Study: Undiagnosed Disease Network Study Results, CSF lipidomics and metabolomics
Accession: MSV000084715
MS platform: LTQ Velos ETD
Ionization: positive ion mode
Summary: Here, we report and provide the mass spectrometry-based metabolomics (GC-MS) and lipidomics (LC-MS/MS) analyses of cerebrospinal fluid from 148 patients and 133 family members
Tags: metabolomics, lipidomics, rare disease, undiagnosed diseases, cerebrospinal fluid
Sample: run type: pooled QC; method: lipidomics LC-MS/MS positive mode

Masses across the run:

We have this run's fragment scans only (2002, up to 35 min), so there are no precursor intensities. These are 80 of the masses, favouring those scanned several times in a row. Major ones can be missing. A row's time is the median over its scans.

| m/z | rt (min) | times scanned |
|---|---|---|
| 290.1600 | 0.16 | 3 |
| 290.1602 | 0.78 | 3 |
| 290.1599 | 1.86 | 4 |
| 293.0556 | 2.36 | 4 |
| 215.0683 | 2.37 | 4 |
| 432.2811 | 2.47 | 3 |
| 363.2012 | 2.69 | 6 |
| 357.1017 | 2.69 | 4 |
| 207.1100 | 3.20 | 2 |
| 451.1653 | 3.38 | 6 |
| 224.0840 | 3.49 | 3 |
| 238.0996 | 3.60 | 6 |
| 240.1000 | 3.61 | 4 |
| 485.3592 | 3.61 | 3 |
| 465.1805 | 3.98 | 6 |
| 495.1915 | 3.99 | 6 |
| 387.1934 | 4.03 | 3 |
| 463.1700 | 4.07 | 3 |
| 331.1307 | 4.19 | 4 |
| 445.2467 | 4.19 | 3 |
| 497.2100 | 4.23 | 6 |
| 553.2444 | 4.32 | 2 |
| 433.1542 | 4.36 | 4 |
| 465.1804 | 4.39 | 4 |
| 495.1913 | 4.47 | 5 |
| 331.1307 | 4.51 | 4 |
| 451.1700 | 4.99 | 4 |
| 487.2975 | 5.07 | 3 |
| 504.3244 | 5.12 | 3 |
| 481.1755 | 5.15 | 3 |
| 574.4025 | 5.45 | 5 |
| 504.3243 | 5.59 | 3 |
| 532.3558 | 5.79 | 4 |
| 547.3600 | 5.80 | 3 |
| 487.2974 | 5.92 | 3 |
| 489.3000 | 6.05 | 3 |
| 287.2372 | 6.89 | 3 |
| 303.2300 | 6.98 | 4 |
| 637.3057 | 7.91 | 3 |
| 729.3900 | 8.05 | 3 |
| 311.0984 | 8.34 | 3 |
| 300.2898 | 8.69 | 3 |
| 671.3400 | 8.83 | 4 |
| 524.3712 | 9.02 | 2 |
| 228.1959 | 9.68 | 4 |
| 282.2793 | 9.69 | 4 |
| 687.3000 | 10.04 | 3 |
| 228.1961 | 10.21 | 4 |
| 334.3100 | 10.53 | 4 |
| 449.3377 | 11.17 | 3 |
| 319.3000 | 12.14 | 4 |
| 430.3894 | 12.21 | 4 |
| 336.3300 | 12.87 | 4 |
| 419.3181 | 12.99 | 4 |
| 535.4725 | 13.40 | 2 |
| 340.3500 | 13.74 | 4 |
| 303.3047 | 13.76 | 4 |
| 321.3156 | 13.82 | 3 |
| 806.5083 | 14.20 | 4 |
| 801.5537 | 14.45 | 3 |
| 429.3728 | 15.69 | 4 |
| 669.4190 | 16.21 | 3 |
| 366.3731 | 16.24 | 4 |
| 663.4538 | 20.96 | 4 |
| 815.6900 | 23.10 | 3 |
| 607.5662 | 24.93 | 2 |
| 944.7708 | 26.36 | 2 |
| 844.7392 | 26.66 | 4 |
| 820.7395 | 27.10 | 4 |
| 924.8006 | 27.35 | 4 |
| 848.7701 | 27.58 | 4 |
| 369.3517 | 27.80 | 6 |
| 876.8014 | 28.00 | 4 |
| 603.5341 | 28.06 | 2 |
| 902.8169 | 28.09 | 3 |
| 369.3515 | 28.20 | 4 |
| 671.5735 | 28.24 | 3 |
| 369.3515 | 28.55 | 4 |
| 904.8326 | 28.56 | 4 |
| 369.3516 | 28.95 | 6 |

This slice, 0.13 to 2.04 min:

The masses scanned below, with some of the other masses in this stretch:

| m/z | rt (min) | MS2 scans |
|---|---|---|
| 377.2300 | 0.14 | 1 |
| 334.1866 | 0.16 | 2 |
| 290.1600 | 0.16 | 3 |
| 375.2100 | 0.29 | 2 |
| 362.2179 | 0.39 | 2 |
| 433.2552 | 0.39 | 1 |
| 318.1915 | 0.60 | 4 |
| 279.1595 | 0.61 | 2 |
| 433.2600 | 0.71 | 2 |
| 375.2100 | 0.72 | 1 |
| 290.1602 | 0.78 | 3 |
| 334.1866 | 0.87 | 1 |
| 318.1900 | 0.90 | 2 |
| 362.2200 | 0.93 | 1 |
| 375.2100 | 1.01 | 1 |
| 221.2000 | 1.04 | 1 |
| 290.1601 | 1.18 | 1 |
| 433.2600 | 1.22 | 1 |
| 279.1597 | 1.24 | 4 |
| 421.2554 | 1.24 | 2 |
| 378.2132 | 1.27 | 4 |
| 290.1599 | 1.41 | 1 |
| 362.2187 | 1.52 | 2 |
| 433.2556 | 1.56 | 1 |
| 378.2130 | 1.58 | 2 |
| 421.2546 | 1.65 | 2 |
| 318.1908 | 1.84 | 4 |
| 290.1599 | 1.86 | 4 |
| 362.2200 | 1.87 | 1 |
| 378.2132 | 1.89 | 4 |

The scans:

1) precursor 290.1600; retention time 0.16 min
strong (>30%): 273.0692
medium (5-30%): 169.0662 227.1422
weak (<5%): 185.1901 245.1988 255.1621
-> Composition C13H24NO6+; not identified further. A better scan would help confirm this. Much of the strong signal is not assigned to this ion.

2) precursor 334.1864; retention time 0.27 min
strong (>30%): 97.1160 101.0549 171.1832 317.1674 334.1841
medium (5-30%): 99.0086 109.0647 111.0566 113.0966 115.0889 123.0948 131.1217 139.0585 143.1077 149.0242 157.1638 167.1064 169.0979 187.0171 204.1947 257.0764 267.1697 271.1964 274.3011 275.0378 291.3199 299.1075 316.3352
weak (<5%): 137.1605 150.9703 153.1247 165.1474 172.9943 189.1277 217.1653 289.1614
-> Low-mass fragments fit 169.0979 C8H13N2O2+, 113.0966 C7H13O+, 109.0647 C7H9O+. No formula scored well. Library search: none.

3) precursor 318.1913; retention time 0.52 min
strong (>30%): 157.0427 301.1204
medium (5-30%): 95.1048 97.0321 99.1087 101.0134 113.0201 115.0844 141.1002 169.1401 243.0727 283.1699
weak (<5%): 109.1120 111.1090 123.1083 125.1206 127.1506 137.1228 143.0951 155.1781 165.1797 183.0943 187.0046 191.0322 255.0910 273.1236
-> Composition C15H28NO6+; not identified further. A better scan would help confirm this. Much of the strong signal is not assigned to this ion.

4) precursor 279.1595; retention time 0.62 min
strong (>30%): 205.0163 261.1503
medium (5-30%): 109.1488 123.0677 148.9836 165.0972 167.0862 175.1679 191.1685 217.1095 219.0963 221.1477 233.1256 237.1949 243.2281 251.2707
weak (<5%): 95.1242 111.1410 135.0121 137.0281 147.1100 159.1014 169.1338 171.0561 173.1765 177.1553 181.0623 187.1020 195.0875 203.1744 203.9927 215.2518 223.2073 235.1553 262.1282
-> Best ion formula, uncertain: C16H23O4+.

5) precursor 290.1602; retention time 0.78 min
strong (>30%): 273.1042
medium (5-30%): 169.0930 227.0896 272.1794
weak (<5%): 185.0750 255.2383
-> Composition C13H24NO6+; not identified further. A better scan would help confirm this. Much of the strong signal is not assigned to this ion.

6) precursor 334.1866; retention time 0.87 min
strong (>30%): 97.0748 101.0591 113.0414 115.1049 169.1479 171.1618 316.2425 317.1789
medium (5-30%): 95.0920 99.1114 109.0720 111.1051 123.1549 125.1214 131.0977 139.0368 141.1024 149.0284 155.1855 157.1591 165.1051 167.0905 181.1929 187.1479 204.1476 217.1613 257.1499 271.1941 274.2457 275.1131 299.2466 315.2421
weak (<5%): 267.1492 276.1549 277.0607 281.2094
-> Low-mass fragments fit 157.1591 C10H21O+, 141.1024 C7H13N2O+. No formula scored well. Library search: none.

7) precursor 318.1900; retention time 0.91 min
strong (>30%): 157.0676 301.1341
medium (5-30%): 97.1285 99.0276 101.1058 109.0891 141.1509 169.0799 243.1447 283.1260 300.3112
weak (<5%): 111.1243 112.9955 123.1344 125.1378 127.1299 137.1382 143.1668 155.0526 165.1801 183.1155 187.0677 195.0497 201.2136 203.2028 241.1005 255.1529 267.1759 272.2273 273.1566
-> Composition C15H28NO6+; not identified further. A better scan would help confirm this. Much of the strong signal is not assigned to this ion.

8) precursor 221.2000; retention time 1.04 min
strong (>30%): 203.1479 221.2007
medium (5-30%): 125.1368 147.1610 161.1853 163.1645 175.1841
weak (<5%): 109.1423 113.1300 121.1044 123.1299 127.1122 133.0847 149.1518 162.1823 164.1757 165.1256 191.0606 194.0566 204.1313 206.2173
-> No formula scored well. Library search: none.

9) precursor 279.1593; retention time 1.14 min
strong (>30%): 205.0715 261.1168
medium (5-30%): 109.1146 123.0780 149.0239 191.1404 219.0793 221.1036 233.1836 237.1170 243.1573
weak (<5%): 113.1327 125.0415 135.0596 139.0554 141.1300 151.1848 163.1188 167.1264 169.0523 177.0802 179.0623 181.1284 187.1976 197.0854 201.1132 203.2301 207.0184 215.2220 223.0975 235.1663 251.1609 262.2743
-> Composition C16H23O4+; not identified further. A better scan would help confirm this. Much of the strong signal is not assigned to this ion.

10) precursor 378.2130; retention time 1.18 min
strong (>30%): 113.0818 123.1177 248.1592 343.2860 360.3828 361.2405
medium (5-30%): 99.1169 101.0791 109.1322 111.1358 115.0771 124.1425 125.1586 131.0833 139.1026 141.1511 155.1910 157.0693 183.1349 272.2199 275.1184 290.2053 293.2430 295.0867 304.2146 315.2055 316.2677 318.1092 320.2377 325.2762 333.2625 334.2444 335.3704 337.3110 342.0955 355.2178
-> Low-mass fragments fit 113.0818 C4H9N4+, 99.1169 C7H15+. No formula scored well. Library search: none.

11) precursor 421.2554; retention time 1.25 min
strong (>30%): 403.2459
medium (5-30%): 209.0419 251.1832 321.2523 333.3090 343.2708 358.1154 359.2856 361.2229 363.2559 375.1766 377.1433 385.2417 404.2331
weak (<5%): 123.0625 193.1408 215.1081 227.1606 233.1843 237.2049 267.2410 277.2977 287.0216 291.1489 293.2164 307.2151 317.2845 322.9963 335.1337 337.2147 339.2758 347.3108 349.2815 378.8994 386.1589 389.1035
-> Mass differences fit H2O to 403.2459. Candidate ion formulas, none certain: C19H37N2O8+ 0.25. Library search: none.

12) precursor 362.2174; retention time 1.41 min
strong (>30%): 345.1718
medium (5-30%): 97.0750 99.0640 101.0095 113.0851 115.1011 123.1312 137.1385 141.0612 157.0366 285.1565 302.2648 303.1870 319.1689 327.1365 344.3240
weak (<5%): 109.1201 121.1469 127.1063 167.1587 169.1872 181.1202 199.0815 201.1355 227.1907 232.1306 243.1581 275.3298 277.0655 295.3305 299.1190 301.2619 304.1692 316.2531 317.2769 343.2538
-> Composition C17H32NO7+; not identified further. A better scan would help confirm this. Much of the strong signal is not assigned to this ion.

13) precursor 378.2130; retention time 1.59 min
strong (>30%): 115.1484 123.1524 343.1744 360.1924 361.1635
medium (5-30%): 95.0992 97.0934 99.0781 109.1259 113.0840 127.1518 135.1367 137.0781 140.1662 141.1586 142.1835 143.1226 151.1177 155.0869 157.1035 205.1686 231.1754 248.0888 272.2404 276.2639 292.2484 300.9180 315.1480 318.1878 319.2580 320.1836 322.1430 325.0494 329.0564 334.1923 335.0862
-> Best ion formula, uncertain: C17H32NO8+. A better scan would help confirm this.

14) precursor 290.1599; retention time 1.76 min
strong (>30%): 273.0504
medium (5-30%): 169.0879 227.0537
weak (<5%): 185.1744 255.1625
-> Composition C13H24NO6+; not identified further. A better scan would help confirm this. Much of the strong signal is not assigned to this ion.

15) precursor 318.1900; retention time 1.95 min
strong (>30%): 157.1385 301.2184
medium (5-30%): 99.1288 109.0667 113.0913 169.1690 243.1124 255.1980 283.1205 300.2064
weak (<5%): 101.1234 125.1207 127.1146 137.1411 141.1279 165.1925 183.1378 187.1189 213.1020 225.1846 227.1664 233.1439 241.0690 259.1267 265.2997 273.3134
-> Composition C15H28NO6+; not identified further. A better scan would help confirm this. Much of the strong signal is not assigned to this ion.

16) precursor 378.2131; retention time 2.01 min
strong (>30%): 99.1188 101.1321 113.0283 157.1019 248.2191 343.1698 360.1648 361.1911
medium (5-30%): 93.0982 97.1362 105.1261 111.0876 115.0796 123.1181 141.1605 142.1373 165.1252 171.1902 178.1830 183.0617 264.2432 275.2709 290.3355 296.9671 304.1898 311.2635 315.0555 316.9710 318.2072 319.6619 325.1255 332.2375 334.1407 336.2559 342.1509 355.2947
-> Best ion formula, uncertain: C17H32NO8+. A better scan would help confirm this.

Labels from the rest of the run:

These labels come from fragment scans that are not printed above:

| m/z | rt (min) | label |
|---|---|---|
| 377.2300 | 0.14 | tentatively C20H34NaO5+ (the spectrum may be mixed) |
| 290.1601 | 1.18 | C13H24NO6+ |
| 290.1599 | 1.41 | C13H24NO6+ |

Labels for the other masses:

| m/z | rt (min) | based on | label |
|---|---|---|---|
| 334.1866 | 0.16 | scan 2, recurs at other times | no label (perhaps background, or a peak's tail) |
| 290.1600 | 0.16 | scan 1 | probably C13H24NO6+ (the spectrum may be mixed) |
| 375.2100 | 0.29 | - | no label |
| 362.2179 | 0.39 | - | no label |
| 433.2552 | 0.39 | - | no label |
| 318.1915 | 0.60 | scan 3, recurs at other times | probably C15H28NO6+ (the spectrum may be mixed) (perhaps background, or a peak's tail) |
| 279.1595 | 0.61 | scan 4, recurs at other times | tentatively C16H23O4+ (perhaps background, or a peak's tail) |
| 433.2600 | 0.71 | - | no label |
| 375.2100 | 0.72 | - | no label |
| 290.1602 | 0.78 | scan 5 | probably C13H24NO6+ (the spectrum may be mixed) |
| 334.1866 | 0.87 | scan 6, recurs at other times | no label (perhaps background, or a peak's tail) |
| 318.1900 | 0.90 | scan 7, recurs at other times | probably C15H28NO6+ (the spectrum may be mixed) (perhaps background, or a peak's tail) |
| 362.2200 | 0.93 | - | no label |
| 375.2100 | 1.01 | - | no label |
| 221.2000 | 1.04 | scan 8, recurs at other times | no label (perhaps background, or a peak's tail) |
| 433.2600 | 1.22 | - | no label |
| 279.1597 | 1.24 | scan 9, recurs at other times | probably C16H23O4+ (the spectrum may be mixed) (perhaps background, or a peak's tail) |
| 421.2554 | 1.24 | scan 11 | no label |
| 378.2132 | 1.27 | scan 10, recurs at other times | no label (perhaps background, or a peak's tail) |
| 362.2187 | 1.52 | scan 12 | probably C17H32NO7+ (the spectrum may be mixed) |
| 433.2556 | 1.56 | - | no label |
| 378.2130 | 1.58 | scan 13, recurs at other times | tentatively C17H32NO8+ (perhaps background, or a peak's tail) |
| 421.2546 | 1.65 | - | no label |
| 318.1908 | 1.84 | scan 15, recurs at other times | probably C15H28NO6+ (the spectrum may be mixed) (perhaps background, or a peak's tail) |
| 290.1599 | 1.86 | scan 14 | probably C13H24NO6+ (the spectrum may be mixed) |
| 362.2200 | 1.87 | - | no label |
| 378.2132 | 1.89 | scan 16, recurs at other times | tentatively C17H32NO8+ (perhaps background, or a peak's tail) |